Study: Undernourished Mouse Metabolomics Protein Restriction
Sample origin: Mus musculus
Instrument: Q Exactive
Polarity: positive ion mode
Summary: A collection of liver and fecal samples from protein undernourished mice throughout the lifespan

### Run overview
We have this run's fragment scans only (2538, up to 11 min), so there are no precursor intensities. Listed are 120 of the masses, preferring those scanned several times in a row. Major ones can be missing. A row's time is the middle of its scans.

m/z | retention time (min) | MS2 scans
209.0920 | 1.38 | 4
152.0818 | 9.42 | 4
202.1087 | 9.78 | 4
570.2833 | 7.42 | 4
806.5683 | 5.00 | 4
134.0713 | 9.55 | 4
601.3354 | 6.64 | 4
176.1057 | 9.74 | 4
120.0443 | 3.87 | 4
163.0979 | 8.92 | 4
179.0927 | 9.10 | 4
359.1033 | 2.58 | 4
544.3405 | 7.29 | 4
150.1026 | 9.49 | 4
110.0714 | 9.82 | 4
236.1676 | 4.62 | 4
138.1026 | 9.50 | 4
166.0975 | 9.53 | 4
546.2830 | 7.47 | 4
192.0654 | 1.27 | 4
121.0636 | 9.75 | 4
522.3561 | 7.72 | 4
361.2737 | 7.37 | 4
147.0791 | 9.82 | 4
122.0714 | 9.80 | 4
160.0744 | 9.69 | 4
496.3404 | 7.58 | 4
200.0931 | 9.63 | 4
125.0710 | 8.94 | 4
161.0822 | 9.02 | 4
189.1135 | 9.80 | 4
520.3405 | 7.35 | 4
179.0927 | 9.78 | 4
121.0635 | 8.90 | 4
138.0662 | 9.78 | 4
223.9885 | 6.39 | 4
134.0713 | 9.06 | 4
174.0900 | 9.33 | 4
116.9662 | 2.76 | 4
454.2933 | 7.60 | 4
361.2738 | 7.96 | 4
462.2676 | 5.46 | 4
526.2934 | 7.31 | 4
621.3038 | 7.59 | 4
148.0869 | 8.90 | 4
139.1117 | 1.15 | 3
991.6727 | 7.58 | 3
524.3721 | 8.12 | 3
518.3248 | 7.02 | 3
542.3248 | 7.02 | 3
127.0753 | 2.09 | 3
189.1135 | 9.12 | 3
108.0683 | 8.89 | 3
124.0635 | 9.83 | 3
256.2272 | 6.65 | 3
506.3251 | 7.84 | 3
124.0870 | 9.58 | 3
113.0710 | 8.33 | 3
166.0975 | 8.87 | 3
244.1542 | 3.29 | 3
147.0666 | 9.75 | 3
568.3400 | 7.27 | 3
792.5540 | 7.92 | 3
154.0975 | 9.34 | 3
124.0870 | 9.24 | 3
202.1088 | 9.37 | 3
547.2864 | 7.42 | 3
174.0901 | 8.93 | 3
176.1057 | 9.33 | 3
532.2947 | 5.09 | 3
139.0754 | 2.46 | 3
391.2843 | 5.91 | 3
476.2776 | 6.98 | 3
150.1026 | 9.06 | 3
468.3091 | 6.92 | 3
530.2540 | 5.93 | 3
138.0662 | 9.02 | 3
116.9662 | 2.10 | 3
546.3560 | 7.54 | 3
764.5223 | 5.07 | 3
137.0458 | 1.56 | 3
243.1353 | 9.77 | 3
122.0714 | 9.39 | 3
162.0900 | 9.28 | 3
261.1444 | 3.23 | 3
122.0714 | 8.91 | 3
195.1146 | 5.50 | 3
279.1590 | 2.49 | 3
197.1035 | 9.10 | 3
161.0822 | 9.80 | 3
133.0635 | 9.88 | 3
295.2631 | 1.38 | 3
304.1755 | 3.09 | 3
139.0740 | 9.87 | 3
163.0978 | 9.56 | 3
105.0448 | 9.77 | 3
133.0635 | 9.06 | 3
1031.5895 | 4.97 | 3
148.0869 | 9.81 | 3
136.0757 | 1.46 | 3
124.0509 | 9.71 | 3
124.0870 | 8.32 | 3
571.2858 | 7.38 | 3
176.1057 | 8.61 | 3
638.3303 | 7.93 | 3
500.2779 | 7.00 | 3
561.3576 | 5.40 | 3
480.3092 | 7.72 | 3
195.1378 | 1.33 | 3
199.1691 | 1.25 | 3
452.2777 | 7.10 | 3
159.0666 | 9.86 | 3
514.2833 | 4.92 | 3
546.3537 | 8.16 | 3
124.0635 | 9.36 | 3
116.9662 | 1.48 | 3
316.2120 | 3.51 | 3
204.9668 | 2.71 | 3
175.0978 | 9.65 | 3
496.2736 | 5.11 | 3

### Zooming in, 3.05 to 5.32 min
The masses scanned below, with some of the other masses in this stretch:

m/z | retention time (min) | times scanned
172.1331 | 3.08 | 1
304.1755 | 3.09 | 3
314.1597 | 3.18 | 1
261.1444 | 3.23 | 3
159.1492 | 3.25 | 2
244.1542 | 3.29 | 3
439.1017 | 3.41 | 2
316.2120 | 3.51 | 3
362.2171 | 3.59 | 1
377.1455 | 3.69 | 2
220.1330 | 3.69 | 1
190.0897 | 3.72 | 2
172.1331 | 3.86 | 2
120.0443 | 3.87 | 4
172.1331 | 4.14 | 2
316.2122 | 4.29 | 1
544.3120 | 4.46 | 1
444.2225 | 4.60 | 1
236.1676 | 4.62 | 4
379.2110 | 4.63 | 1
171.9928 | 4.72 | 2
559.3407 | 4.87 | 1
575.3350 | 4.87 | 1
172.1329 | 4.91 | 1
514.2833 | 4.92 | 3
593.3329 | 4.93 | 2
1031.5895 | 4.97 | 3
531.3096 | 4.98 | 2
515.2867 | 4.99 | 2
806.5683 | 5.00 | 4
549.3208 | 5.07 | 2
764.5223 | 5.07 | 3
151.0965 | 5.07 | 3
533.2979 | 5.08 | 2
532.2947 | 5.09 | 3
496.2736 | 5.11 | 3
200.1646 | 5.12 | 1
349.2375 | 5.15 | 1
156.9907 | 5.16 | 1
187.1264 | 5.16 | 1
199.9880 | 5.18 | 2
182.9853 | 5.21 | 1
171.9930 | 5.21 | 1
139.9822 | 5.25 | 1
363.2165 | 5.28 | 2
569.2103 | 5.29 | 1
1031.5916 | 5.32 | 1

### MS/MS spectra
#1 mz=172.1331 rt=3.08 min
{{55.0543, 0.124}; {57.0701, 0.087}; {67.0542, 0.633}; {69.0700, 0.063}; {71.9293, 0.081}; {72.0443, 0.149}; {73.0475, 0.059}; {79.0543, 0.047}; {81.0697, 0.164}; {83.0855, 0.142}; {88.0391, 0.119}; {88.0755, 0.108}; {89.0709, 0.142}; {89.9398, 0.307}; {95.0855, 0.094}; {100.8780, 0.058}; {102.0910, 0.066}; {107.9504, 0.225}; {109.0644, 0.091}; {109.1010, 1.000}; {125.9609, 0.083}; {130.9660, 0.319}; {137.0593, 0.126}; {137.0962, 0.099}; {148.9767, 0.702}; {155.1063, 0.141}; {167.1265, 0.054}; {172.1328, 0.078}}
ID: Composition C9H18NO2+; not identified further. Confidence 0.92.
Fragment ions:
55.0543 C4H7+
57.0701 C4H9+
67.0542 C5H7+
69.0700 C5H9+
79.0543 C6H7+
81.0697 C6H9+
83.0855 C6H11+
95.0855 C7H11+
109.0644 C7H9O+
109.1010 C8H13+
137.0962 C9H13O+
155.1063 C9H15O2+
172.1328 C9H18NO2+ precursor

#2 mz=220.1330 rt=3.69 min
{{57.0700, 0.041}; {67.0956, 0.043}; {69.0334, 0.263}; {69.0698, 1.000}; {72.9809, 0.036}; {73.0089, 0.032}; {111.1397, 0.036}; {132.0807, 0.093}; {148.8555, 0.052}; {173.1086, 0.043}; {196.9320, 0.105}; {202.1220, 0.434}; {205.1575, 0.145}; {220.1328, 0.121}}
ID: Composition C13H18NO2+; not identified further. Confidence 0.90.
Fragment ions:
57.0700 C4H9+
69.0334 C4H5O+
69.0698 C5H9+
132.0807 C9H10N+
202.1220 C13H16NO+
220.1328 C13H18NO2+ precursor

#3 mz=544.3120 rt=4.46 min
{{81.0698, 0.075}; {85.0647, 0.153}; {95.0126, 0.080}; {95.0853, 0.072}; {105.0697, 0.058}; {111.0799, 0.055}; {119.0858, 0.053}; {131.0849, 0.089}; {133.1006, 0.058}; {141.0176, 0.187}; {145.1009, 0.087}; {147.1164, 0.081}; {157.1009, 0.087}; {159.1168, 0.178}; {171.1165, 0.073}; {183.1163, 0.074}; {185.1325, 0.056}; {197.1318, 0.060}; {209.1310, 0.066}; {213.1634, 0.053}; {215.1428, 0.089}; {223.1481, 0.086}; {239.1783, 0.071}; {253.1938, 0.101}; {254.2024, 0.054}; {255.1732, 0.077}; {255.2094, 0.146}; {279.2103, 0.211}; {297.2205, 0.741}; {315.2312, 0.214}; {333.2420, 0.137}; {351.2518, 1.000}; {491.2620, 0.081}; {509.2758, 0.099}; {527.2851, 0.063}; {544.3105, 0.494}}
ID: The ion is best explained as C27H46NO10+.
Fragment ions:
81.0698 C6H9+
85.0647 C5H9O+
95.0126 C5H3O2+
95.0853 C7H11+
105.0697 C8H9+
111.0799 C7H11O+
119.0858 C9H11+
131.0849 C10H11+
133.1006 C10H13+
141.0176 C6H5O4+
145.1009 C11H13+
147.1164 C11H15+
157.1009 C12H13+
159.1168 C12H15+
171.1165 C13H15+
183.1163 C14H15+
185.1325 C14H17+
197.1318 C15H17+
213.1634 C16H21+
215.1428 C15H19O+
223.1481 C17H19+
239.1783 C18H23+
255.1732 C18H23O+
279.2103 C21H27+
297.2205 C21H29O+
315.2312 C21H31O2+
333.2420 C21H33O3+
351.2518 C21H35O4+
491.2620 C27H39O8+
509.2758 C27H41O9+
527.2851 C27H43O10+
544.3105 C27H46NO10+ precursor

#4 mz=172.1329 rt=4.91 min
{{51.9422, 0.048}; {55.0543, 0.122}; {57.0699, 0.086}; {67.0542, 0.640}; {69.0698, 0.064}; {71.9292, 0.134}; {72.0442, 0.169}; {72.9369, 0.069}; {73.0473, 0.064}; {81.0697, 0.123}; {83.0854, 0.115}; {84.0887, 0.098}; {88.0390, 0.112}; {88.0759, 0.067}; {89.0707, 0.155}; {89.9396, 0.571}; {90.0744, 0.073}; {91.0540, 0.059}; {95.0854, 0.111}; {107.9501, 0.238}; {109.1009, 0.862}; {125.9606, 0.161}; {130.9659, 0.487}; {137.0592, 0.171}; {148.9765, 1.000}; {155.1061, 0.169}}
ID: Composition C9H18NO2+; not identified further.

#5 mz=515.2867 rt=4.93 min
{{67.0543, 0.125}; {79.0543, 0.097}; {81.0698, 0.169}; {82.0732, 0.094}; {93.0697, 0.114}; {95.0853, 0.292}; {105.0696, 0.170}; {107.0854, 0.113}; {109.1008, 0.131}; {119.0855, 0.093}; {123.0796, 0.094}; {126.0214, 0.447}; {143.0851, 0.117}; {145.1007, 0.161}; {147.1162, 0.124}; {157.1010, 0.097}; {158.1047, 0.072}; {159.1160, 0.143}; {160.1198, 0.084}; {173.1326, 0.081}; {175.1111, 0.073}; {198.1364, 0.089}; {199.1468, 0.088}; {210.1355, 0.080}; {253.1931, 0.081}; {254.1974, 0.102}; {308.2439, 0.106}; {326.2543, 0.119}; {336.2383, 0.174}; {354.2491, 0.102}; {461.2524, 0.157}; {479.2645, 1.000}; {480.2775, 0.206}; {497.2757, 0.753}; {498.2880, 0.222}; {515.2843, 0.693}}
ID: Composition C26H44NO7S+; not identified further. What was isolated is the M+1 isotope of that ion.

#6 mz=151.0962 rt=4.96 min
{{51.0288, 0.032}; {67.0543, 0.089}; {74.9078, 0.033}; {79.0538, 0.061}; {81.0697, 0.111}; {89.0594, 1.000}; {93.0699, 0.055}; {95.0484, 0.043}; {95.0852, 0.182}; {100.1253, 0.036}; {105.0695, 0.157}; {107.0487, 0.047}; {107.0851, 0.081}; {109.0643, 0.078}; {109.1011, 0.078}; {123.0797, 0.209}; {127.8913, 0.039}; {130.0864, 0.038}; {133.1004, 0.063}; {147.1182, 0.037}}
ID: Likely Triethylene glycol, OCCOCCOCCO (C6H14O4, [M+H]+). Confidence 0.79.
Fragment ions:
67.0543 C5H7+
79.0538 C6H7+
89.0594 C4H9O2+ (*CCOCCO)
Candidates for C6H14O4 [M+H]+, with the chance of each:
Triethylene glycol, OCCOCCOCCO, p=79%
something else, p=21%

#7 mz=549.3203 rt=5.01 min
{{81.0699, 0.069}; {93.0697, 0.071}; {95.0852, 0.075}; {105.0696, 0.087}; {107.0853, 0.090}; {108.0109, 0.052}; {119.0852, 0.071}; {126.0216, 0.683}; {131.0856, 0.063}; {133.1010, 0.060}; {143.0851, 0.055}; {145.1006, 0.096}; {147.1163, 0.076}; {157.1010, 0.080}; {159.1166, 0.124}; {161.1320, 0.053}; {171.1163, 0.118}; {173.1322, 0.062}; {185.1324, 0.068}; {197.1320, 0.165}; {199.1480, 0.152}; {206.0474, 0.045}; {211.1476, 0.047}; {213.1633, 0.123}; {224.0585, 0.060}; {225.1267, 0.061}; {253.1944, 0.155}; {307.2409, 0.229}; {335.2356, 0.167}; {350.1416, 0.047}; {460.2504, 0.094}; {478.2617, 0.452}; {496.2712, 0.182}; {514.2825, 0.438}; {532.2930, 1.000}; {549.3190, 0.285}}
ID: [M+NH4]+ of C26H45NO8S; a weak lead is CC(CC(O)C(=O)NCCS(=O)(=O)O)C1CCC2C3C(O)CC4CC(O)CCC4(C)C3CC(O)C12C or something close to it. Confidence 0.51. Likely class: Steroids and steroid derivatives.
Fragment ions:
81.0699 C6H9+
93.0697 C7H9+
95.0852 C7H11+
105.0696 C8H9+
107.0853 C8H11+
108.0109 C2H6NO2S+
119.0852 C9H11+
126.0216 C2H8NO3S+
131.0856 C10H11+
133.1010 C10H13+
143.0851 C11H11+
145.1006 C11H13+
147.1163 C11H15+
157.1010 C12H13+
159.1166 C12H15+
161.1320 C12H17+
171.1163 C13H15+
173.1322 C13H17+
185.1324 C14H17+
197.1320 C15H17+
199.1480 C15H19+
206.0474 C7H12NO4S+
211.1476 C16H19+
213.1633 C16H21+
224.0585 C7H14NO5S+
253.1944 C19H25+
460.2504 C26H38NO4S+
478.2617 C26H40NO5S+
496.2712 C26H42NO6S+
514.2825 C26H44NO7S+
532.2930 C26H46NO8S+
549.3190 C26H49N2O8S+ precursor
Candidates for C26H45NO8S [M+NH4]+, with the chance of each:
CC(CC(O)C(=O)NCCS(=O)(=O)O)C1CCC2C3C(O)CC4CC(O)CCC4(C)C3CC(O)C12C, p=25%
CC(CC(O)C(=O)NCCS(=O)(=O)O)C1CC(O)C2C3C(O)CC4CC(O)CCC4(C)C3CCC12C, p=7%
something else, p=68%

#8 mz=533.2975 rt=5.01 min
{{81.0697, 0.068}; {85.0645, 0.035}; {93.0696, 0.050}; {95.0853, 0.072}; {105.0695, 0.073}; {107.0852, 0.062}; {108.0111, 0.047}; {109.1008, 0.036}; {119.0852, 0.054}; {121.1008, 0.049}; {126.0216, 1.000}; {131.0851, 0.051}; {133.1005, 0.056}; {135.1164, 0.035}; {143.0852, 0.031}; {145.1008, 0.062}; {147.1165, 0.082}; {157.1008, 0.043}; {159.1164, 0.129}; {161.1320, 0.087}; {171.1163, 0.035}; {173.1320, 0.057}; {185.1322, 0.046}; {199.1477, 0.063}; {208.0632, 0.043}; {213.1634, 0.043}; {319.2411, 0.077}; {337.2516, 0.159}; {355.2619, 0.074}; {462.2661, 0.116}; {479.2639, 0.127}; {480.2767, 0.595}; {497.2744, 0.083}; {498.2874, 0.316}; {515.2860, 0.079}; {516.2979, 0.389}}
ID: Composition C26H46NO8S+; not identified further. What was isolated is the M+1 isotope of that ion.

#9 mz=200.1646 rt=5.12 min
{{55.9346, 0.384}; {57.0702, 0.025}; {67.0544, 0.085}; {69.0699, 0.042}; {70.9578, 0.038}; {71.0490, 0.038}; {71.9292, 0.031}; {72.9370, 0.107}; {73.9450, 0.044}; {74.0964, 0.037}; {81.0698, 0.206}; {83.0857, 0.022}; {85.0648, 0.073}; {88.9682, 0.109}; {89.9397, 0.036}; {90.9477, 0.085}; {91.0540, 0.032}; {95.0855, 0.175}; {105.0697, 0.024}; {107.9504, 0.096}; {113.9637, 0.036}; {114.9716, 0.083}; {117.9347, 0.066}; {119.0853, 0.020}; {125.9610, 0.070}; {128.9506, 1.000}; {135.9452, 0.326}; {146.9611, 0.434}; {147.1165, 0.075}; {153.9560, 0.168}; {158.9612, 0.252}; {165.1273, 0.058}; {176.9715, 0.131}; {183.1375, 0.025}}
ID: Tentative composition C11H22NO2+. Much of the strong signal is not assigned to this ion.

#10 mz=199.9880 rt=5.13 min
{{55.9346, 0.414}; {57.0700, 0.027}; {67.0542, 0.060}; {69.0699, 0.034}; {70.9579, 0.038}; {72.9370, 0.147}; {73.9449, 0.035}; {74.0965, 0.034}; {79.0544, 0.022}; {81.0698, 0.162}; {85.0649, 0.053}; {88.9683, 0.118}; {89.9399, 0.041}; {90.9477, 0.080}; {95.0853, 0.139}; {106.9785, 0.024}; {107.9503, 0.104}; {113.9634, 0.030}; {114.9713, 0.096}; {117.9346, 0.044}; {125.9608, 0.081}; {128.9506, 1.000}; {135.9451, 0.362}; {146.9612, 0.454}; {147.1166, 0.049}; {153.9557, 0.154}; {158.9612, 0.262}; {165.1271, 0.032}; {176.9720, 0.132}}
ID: Reads as inorganic or metal-containing ion. Confidence 0.80.

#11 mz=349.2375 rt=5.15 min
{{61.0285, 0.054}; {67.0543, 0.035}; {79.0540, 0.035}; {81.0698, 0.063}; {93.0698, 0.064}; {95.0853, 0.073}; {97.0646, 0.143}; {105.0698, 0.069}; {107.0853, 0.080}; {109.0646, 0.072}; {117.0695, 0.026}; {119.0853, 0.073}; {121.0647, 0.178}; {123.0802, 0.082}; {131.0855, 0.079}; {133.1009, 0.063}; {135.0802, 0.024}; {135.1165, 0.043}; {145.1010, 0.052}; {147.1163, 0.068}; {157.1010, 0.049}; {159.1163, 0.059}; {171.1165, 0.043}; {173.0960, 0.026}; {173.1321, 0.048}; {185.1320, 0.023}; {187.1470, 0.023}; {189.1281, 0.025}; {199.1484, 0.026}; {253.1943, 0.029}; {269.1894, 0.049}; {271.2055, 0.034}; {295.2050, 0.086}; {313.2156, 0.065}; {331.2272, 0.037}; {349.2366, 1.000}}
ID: [M+H]+ of C21H32O4; best candidate, uncertain: 20beta-dihydrocorticosterone, CC12CCC(=O)C=C1CCC1C2C(O)CC2(C)C(C(O)CO)CCC12. Confidence 0.52. Likely class: Steroids and steroid derivatives.
Fragment ions:
61.0285 C2H5O2+
67.0543 C5H7+
79.0540 C6H7+
81.0698 C6H9+
93.0698 C7H9+
95.0853 C7H11+
97.0646 C6H9O+
105.0698 C8H9+
107.0853 C8H11+
109.0646 C7H9O+
117.0695 C9H9+
119.0853 C9H11+
121.0647 C8H9O+
123.0802 C8H11O+
131.0855 C10H11+
133.1009 C10H13+
135.0802 C9H11O+
135.1165 C10H15+
145.1010 C11H13+
147.1163 C11H15+
157.1010 C12H13+
159.1163 C12H15+
171.1165 C13H15+
173.0960 C12H13O+
173.1321 C13H17+
185.1320 C14H17+
187.1470 C14H19+
189.1281 C13H17O+
199.1484 C15H19+
253.1943 C19H25+
269.1894 C19H25O+
271.2055 C19H27O+
295.2050 C21H27O+
313.2156 C21H29O2+
331.2272 C21H31O3+
349.2366 C21H33O4+ precursor
Candidates for C21H32O4 [M+H]+, with the chance of each:
20beta-dihydrocorticosterone, CC12CCC(=O)C=C1CCC1C2C(O)CC2(C)C(C(O)CO)CCC12, p=52%
CC12CCC3C(CCC4=CC(=O)CC(O)C43C)C1CCC2C(O)CO, p=5%
something else, p=43%

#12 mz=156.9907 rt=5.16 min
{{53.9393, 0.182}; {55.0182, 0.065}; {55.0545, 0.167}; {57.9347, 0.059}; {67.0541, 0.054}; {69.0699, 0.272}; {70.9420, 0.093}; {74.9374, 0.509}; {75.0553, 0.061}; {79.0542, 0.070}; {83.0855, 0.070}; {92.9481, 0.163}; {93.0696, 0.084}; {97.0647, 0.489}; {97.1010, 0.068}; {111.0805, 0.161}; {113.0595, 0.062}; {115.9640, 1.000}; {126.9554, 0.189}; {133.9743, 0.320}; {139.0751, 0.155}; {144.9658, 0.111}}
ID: Reads as inorganic or metal-containing ion. Confidence 0.80.

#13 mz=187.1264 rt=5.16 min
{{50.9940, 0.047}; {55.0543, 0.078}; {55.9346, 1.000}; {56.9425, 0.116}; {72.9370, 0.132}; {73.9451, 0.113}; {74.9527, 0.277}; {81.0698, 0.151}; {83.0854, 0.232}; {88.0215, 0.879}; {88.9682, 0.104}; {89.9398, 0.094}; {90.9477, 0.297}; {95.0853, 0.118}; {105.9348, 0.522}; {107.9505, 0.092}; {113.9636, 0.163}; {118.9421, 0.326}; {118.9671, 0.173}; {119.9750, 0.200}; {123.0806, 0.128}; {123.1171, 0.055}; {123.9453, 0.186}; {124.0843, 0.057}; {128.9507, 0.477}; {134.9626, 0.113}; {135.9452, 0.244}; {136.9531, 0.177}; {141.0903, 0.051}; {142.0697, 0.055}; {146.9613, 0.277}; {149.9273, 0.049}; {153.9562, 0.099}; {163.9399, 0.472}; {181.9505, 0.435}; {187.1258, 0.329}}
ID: Reads as inorganic or metal-containing ion. A better scan would help confirm this. Confidence 0.78.

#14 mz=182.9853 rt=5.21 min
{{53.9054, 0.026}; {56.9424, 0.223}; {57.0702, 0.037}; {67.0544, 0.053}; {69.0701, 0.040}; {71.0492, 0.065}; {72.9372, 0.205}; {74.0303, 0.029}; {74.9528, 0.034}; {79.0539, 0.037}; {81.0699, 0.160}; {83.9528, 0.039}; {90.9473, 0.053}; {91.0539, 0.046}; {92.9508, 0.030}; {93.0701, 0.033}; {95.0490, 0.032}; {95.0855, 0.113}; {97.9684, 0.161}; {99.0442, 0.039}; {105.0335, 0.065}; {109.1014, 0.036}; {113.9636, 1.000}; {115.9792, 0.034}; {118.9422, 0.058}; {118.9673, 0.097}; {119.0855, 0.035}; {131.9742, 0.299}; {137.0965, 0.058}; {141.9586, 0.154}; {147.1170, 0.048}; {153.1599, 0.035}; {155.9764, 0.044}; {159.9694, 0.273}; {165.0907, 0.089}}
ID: Reads as inorganic or metal-containing ion. A better scan would help confirm this. Confidence 0.78.

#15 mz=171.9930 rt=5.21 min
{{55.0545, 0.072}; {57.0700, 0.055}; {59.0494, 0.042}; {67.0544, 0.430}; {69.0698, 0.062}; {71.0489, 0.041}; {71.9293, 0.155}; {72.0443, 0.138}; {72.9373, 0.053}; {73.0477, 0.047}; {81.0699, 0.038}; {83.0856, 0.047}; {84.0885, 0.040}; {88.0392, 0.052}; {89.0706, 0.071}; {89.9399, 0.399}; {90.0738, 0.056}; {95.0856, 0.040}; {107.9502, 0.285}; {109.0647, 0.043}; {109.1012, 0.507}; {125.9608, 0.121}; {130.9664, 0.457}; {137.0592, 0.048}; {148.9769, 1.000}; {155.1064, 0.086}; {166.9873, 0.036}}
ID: Reads as iron adduct ion (FeC4H8N2O2+). Confidence 0.95.

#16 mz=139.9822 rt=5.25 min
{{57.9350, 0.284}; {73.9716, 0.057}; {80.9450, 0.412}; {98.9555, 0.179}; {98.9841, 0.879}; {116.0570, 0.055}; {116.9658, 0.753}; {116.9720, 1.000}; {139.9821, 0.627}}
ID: Reads as inorganic or metal-containing ion. Confidence 0.80.

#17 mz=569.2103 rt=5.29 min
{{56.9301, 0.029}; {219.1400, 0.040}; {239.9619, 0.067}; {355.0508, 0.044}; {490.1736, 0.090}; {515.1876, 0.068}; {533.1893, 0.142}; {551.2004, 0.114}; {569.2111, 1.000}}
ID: Ranked ion formulas (unconfirmed): C27H34N2NaO10+ 0.82. The first would be C27H34N2O10 as [M+Na]+. Assuming C27H34N2NaO10+: assigned product ions: 551.2004 C27H32N2NaO9+, 515.1876 C25H32NaO10+. Losses from the precursor: H2O to 551.2004, 2 H2O to 533.1893.

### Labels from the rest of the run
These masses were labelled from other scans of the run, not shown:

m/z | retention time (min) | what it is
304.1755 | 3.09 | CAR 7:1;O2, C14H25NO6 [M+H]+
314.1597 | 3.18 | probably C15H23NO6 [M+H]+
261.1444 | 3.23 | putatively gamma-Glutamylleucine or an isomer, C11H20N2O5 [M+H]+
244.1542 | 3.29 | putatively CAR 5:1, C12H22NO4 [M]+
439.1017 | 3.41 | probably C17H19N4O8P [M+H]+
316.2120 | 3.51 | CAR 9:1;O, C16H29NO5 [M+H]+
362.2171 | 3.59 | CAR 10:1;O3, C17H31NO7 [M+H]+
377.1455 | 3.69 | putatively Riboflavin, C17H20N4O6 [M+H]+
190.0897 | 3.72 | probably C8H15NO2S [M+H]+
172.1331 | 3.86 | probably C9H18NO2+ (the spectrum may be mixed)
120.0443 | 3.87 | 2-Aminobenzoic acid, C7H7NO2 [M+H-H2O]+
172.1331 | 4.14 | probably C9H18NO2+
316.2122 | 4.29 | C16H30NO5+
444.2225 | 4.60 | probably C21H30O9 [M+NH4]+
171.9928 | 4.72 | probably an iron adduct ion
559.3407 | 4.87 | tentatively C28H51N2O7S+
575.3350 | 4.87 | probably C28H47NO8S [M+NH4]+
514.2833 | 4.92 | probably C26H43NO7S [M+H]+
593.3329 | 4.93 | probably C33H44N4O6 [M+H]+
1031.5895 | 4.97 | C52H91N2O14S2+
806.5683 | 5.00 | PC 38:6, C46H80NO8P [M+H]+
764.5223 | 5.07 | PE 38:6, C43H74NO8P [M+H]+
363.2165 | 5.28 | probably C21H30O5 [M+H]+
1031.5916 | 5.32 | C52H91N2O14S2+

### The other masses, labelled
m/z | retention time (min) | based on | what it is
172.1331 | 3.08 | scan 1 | C9H18NO2+
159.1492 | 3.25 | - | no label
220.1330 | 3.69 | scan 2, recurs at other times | C13H18NO2+ (perhaps background, or a peak's tail)
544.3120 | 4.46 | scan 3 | C27H46NO10+
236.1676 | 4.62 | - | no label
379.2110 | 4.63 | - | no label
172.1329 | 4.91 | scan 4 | probably C9H18NO2+
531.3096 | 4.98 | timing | probably [M+NH4]+ of the molecule that gives 514.2833 (C26H43NO7S)
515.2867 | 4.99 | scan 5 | perhaps an isotope peak of C26H44NO7S+
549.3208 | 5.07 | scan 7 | tentatively CC(CC(O)C(=O)NCCS(=O)(=O)O)C1CCC2C3C(O)CC4CC(O)CCC4(C)C3CC(O)C12C or an isomer, C26H45NO8S [M+NH4]+
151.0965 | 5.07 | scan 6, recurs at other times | likely Triethylene glycol, C6H14O4 [M+H]+, usually a lab contaminant (perhaps background, or a peak's tail)
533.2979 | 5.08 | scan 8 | perhaps an isotope peak of C26H46NO8S+
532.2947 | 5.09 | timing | probably [M+H]+ of the molecule that gives 549.3208 (C26H45NO8S)
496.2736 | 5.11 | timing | probably [M+H-2H2O]+ of the molecule that gives 549.3208 (C26H45NO8S)
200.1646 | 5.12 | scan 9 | tentatively C11H22NO2+ (the spectrum may be mixed)
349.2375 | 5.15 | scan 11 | tentatively 20beta-dihydrocorticosterone, C21H32O4 [M+H]+
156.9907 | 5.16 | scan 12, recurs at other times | probably an inorganic or metal-containing ion (perhaps background, or a peak's tail)
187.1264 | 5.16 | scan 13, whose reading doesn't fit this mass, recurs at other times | no label (perhaps background, or a peak's tail)
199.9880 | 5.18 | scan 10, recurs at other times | probably an inorganic or metal-containing ion (perhaps background, or a peak's tail)
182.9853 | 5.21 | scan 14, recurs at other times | probably an inorganic or metal-containing ion (perhaps background, or a peak's tail)
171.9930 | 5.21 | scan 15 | probably an iron adduct ion
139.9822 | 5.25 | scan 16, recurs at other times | probably an inorganic or metal-containing ion (perhaps background, or a peak's tail)
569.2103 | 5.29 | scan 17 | no label

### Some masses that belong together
- At 4.92 min, 2 masses probably come from one molecule, C26H43NO7S: 514.2833 [M+H]+ and 531.3096 [M+NH4]+.
- At 5.07 min, 3 masses probably come from one molecule, tentatively CC(CC(O)C(=O)NCCS(=O)(=O)O)C1CCC2C3C(O)CC4CC(O)CCC4(C)C3CC(O)C12C or an isomer (C26H45NO8S): 549.3208 [M+NH4]+, 532.2947 [M+H]+ and 496.2736 [M+H-2H2O]+.